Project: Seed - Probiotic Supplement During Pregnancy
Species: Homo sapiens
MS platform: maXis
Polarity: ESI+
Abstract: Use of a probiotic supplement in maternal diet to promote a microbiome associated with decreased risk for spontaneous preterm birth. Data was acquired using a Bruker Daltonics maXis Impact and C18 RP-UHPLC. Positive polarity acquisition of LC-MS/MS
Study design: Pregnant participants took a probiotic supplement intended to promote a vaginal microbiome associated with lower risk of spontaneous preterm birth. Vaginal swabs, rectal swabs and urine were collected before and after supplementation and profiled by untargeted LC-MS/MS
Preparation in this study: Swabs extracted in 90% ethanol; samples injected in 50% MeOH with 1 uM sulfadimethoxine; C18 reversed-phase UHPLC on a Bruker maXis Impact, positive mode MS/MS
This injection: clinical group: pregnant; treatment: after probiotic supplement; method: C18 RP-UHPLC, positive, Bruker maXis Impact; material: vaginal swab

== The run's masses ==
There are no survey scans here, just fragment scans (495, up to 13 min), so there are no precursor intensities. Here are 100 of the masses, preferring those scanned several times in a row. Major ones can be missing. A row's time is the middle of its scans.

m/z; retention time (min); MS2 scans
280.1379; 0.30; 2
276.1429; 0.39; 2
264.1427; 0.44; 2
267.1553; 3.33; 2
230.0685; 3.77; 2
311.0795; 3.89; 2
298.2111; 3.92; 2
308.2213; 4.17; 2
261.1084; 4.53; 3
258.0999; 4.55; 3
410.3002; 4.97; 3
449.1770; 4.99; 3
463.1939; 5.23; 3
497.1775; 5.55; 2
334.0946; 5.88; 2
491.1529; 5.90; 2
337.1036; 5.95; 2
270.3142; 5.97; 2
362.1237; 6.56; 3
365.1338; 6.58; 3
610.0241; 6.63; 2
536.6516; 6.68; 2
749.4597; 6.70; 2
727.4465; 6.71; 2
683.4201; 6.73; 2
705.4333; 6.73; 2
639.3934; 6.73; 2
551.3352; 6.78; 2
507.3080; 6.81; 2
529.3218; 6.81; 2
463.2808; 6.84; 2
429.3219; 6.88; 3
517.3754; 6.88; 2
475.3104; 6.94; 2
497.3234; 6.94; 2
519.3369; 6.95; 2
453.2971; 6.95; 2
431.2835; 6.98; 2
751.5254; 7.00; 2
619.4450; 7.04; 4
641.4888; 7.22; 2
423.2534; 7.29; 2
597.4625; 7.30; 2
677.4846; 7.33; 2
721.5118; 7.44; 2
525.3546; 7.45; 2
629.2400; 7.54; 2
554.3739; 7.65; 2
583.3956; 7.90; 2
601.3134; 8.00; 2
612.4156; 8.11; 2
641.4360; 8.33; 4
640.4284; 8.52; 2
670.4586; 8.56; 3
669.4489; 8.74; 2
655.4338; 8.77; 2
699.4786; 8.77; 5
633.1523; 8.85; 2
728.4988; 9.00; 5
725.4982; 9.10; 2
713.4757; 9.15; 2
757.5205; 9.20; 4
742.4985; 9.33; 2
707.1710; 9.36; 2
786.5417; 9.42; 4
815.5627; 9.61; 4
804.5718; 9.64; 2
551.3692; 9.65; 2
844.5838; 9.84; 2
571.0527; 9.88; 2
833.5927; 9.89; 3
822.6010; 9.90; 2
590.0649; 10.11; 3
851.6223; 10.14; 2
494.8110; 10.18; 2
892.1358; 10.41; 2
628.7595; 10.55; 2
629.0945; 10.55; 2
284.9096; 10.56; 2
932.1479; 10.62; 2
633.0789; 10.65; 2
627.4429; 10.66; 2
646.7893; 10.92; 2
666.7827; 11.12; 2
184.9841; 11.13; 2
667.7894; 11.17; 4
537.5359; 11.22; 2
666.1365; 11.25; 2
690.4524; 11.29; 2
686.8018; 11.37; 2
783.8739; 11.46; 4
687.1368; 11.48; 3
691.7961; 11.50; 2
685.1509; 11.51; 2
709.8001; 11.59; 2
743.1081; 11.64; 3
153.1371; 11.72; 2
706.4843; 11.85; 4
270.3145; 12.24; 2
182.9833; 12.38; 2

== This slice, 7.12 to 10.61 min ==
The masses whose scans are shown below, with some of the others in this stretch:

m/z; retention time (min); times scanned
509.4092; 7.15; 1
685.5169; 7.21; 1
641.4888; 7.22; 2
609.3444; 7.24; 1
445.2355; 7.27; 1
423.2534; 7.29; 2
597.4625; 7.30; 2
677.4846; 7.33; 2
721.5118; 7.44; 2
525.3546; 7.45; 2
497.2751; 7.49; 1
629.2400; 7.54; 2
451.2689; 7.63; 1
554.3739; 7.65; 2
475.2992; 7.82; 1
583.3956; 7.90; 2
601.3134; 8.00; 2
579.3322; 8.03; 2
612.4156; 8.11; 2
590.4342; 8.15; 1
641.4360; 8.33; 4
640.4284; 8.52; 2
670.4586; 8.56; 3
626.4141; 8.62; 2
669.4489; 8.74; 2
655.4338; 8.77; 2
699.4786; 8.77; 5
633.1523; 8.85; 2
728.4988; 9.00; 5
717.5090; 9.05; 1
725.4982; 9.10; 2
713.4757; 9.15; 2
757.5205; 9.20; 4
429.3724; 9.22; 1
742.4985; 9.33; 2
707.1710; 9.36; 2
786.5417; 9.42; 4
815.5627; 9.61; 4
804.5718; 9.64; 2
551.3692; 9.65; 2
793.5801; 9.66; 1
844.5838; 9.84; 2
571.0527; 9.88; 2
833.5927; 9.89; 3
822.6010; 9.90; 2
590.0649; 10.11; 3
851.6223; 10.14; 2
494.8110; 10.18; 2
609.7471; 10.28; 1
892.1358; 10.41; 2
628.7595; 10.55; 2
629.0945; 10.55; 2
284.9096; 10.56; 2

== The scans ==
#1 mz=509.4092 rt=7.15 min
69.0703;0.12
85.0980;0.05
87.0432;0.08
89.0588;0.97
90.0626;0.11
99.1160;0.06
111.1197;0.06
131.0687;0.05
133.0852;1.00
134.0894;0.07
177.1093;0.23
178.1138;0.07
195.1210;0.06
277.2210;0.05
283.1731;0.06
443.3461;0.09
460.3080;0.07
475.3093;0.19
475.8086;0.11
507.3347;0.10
Fragments: 283.1731 C12H27O7+, 195.1210 C8H19O5+, 131.0687 C6H11O3+, 99.1160 C7H15+, 87.0432 C4H7O2+, 69.0703 C5H9+. Best ion formula, uncertain: C27H57O8+.
Ranked candidates for C27H56O8 [M+H]+: CCCCCCCCCCCCCOCCOCCOCCOCCOCCOCCOCCO (20%) | CC(C)CCCCCCCCCCOCCOCCOCCOCCOCCOCCOCCO (4%) | other (76%)

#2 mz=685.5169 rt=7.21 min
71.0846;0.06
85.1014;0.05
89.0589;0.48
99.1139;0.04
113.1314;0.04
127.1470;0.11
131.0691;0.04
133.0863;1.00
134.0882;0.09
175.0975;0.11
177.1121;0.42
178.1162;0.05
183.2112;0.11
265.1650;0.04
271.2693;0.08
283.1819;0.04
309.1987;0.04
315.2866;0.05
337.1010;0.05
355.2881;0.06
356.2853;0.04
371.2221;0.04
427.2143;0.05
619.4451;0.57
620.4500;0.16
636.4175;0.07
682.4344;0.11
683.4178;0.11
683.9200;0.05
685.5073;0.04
Assigned ions: 619.4451 C33H63O10+, 177.1121 C8H17O4+, 133.0863 C6H13O3+, 89.0589 C4H9O2+. Best ion formula, uncertain: C35H73O12+.
Ranked candidates for C35H72O12 [M+H]+: CCCCCCCCCCCCCOCCOCCOCCOCCOCCOCCOCCOCCOCCOCCOCCO (38%) | CC(C)CCCCCCCCCCOCCOCCOCCOCCOCCOCCOCCOCCOCCOCCOCCO (3%) | other (59%)

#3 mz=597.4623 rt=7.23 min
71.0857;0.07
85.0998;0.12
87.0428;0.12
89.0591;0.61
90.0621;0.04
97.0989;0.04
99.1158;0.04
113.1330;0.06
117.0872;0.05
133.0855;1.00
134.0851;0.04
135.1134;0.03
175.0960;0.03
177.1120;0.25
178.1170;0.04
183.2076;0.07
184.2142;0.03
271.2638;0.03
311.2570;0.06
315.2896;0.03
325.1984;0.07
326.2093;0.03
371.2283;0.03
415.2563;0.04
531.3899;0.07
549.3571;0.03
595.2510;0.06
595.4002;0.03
Fragments: 177.1120 C8H17O4+, 133.0855 C6H13O3+, 89.0591 C4H9O2+, 85.0998 C6H13+. Likely formula C31H64O10 ([M+H]+, ion C31H65O10+). Class: Organooxygen compounds.
Ranked candidates for C31H64O10 [M+H]+: CCCCCCCCCCCCCOCCOCCOCCOCCOCCOCCOCCOCCOCCO (35%) | CCCCCCCCCCC(C)COCCOCCOCCOCCOCCOCCOCCOCCOCCO (4%) | CC(C)CCCCCCCCCCOCCOCCOCCOCCOCCOCCOCCOCCOCCO (4%) | CCCCCCCC(CCCCC)OCCOCCOCCOCCOCCOCCOCCOCCOCCO (3%) | other (54%)

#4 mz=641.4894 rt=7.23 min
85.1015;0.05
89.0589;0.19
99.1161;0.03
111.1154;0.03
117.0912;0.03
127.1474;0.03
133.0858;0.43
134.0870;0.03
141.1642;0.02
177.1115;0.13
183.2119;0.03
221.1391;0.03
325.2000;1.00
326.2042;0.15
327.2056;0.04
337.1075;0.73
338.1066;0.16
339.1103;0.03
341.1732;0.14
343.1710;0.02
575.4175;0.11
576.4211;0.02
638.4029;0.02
Likely formula C33H68O11 ([M+H]+, ion C33H69O11+). Class: Organooxygen compounds. This scan alone may not settle the call.
Ranked candidates for C33H68O11 [M+H]+: C13-Alcohol-10-ethoxylate, CCCCCCCCCCCCCOCCOCCOCCOCCOCCOCCOCCOCCOCCOCCO (27%) | other (73%)

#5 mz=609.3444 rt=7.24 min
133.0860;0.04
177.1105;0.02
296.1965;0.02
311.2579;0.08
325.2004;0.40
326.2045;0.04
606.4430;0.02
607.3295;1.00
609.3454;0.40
Best ion formula, uncertain: C34H50NaO8+.

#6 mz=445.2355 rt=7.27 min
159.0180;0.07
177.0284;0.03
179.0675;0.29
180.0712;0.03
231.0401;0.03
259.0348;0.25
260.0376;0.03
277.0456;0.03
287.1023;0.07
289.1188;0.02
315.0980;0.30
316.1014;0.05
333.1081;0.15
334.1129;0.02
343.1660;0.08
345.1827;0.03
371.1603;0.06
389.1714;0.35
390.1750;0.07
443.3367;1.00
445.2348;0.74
Mass differences fit C4H8 to 389.1714. Fragments: 389.1714 C16H31NaO7P+, 315.0980 C12H21NaO6P+, 259.0348 C8H13NaO6P+, 179.0675 C8H12NaO3+. Best ion formula, uncertain: C20H39NaO7P+. Class: Organic phosphonic acids and derivatives.

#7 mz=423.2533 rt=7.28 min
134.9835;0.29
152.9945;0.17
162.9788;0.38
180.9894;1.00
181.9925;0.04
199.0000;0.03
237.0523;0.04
Assigned product ions: 180.9894 C4H6O6P+, 162.9788 C4H4O5P+, 134.9835 C3H4O4P+. Tentatively dibutyl 2-dibutoxyphosphorylbutanedioate, CCCCOC(=O)CC(C(=O)OCCCC)P(=O)(OCCCC)OCCCC (C20H39O7P, [M+H]+). Class: Organic phosphonic acids and derivatives.
Ranked candidates for C20H39O7P [M+H]+: dibutyl 2-dibutoxyphosphorylbutanedioate, CCCCOC(=O)CC(C(=O)OCCCC)P(=O)(OCCCC)OCCCC (64%) | other (36%)

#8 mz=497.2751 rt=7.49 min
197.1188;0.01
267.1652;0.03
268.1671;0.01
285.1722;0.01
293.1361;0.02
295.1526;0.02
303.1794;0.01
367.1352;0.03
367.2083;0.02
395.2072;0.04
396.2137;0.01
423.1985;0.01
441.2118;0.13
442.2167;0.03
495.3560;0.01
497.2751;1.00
Mass differences fit C4H8 to 441.2118. Best ion formula, uncertain: C28H43NaO4P+. Another ion of the same compound would help confirm this.

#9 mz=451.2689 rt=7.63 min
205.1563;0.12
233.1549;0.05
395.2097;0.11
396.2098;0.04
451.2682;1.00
Mass differences fit C4H8 to 395.2097. Assigned product ions: 395.2097 C21H31O7+, 233.1549 C15H21O2+. Best ion formula, uncertain: C25H39O7+.

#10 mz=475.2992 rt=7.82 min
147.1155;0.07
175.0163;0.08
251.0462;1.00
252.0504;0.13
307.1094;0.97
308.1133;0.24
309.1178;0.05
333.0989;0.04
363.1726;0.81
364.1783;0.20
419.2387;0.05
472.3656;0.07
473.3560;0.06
Assigned product ions: 363.1726 C20H28O4P+, 307.1094 C16H20O4P+, 251.0462 C12H12O4P+, 147.1155 C11H15+. Likely formula C28H43O4P ([M+H]+, ion C28H44O4P+). Class: Organic phosphoric acids and derivatives.

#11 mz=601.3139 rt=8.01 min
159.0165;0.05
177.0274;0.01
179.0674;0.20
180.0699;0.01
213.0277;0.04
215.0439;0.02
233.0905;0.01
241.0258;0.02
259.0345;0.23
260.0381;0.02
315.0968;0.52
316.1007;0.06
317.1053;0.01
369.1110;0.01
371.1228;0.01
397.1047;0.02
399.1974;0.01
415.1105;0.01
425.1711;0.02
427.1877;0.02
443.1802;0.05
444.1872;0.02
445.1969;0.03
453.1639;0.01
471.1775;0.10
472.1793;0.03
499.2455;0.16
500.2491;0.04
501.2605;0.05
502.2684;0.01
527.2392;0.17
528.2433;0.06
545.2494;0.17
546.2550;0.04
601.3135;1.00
Mass differences fit C4H8 to 545.2494. Likely formula C28H51O10P ([M+Na]+, ion C28H51NaO10P+). This scan alone may not settle the call.

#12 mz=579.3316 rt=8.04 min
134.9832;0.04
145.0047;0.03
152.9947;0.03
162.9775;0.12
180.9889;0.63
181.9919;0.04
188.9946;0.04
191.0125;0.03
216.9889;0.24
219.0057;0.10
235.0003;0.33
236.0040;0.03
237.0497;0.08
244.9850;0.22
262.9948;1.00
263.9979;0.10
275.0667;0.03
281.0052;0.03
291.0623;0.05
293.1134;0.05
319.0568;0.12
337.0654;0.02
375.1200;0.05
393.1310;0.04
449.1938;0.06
Appears at about the same time as scan 11, and together they fit one molecule, C28H51O10P, as [M+Na]+ there and [M+H]+ here. The ion is then C28H52O10P+.
Ranked candidates for C28H51O10P [M+H]+: CCCCOC(=O)CC(C(=O)OCCCC)P(=O)(OCCCC)C(CC(=O)OCCCC)C(=O)OCCCC (in silico) (13%) | other (87%)

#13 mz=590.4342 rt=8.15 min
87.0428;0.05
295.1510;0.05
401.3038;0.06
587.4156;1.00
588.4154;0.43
Low-mass fragments fit 87.0428 C4H7O2+. Formula candidates: C35H61NO4P+ 0.09.

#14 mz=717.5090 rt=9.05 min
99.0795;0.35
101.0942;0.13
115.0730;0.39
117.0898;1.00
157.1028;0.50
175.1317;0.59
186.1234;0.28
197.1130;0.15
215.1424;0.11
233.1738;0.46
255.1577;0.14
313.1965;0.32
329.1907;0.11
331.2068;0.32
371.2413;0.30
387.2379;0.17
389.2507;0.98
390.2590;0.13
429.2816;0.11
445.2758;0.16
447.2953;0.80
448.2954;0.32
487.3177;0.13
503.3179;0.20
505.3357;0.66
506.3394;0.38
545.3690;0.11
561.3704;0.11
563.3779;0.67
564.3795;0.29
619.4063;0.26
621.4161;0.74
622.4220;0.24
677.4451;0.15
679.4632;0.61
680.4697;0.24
Formula candidates: C39H74O9P+ 0.32.

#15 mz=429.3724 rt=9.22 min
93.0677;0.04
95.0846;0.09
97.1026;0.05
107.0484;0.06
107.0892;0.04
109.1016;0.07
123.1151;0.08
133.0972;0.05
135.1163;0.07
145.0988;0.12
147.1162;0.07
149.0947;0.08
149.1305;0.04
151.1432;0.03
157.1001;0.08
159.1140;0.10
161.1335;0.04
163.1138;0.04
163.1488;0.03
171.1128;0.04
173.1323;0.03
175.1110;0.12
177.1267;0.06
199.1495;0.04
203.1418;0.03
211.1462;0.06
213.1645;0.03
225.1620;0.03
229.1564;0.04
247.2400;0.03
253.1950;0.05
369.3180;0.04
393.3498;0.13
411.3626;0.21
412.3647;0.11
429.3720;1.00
Mass differences fit H2O to 411.3626, 2 H2O to 393.3498. Fragments: 411.3626 C29H47O+, 393.3498 C29H45+, 175.1110 C12H15O+. Likely formula C29H48O2 ([M+H]+, ion C29H49O2+).
Ranked candidates for C29H48O2 [M+H]+: CCC(CCC(C)C1CCC2C3C(=O)C=C4CC(O)CCC4(C)C3CCC12C)C(C)C (12%) | CCC(CCC(C)C1CCC2C3C(C=O)=C4CC(O)CCC4(C)C3CCC12C)C(C)C (8%) | Stigmastane-3,6-dione, CCC(CCC(C)C1CCC2C3CC(=O)C4CC(=O)CCC4(C)C3CCC12C)C(C)C (4%) | other (76%)

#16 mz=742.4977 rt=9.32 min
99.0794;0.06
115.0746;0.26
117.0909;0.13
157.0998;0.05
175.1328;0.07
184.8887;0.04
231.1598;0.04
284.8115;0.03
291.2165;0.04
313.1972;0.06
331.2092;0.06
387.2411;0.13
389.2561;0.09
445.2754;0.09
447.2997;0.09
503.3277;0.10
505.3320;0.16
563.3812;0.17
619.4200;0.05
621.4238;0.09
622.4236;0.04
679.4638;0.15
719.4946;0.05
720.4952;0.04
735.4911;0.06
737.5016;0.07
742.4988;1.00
Formula candidates: C40H73NO9P+ 0.08.

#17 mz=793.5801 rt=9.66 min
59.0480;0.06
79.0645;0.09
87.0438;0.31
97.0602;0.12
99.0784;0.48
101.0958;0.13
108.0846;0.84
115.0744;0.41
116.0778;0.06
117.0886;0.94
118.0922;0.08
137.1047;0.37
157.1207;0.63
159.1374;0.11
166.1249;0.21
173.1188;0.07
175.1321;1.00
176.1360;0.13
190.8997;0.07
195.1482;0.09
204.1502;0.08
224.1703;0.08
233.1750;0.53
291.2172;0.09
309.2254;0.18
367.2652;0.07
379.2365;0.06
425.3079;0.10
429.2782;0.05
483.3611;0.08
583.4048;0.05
Best ion formula, uncertain: C44H83NaO8P+. Another ion of the same compound would help confirm this.

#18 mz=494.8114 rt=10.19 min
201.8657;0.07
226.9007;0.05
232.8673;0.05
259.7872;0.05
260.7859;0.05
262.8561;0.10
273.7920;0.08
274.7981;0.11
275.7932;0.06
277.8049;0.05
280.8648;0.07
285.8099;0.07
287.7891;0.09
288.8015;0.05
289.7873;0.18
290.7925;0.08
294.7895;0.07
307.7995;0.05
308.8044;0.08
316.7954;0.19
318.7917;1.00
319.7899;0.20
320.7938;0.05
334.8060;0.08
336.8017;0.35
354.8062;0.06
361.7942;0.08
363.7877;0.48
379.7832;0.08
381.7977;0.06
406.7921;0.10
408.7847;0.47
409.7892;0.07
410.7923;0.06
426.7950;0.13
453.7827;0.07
Likely inorganic or metal-containing ion.

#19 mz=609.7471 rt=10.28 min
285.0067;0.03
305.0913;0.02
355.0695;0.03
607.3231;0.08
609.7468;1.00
Likely siloxane background ion. This scan alone may not settle the call.

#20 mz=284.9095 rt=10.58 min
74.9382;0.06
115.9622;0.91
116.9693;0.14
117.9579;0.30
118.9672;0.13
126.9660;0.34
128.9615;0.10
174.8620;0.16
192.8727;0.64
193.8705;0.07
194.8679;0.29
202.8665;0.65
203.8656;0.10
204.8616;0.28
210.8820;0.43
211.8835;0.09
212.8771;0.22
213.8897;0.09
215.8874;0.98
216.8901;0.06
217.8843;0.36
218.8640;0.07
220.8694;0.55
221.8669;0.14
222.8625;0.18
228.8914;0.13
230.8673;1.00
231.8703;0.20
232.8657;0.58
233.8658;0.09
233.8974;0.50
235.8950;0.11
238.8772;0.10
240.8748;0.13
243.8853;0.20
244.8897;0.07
Likely inorganic or metal-containing ion.

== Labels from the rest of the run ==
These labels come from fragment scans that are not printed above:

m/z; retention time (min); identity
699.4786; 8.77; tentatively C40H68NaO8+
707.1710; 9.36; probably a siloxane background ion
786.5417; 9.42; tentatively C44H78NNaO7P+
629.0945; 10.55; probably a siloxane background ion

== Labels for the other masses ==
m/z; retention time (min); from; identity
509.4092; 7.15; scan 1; tentatively C27H57O8+
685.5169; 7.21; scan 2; tentatively C35H73O12+
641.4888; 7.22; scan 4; probably C33H68O11 [M+H]+
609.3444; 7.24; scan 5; tentatively C34H50NaO8+
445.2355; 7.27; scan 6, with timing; probably [M+Na]+ of the molecule that gives 423.2534 (tentatively dibutyl 2-dibutoxyphosphorylbutanedioate), usually a lab contaminant
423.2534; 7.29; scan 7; tentatively dibutyl 2-dibutoxyphosphorylbutanedioate, C20H39O7P [M+H]+, usually a lab contaminant
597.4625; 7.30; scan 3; probably C31H64O10 [M+H]+
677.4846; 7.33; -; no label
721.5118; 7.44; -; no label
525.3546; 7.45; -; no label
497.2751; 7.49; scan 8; tentatively C28H43NaO4P+
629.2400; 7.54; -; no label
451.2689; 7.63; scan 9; tentatively C25H39O7+
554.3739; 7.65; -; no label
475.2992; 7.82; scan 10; probably C28H43O4P [M+H]+
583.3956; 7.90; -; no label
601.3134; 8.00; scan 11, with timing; probably [M+Na]+ of the molecule that gives 579.3322 (C28H51O10P)
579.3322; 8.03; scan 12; probably C28H51O10P [M+H]+
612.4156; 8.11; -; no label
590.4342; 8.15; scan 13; no label
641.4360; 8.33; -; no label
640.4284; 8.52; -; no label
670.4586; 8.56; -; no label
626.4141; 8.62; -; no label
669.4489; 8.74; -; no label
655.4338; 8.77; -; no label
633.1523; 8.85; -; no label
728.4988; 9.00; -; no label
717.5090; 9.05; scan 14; no label
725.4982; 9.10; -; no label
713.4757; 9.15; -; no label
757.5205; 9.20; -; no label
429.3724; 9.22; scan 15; probably C29H48O2 [M+H]+
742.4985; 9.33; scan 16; no label
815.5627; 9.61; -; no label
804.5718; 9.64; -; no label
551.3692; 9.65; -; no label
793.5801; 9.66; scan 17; tentatively C44H83NaO8P+
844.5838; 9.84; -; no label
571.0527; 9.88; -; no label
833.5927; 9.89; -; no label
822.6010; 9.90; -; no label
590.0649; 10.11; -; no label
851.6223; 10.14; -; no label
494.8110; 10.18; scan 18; probably an inorganic or metal-containing ion
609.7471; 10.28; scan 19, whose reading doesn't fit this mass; no label
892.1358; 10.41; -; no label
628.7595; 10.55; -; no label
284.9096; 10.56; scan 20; probably an inorganic or metal-containing ion

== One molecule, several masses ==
- At 7.29 min, 2 masses probably come from one molecule, tentatively dibutyl 2-dibutoxyphosphorylbutanedioate (C20H39O7P), usually a lab contaminant: 423.2534 [M+H]+ and 445.2355 [M+Na]+.
- At 8.03 min, 2 masses probably come from one molecule, C28H51O10P: 579.3322 [M+H]+ and 601.3134 [M+Na]+.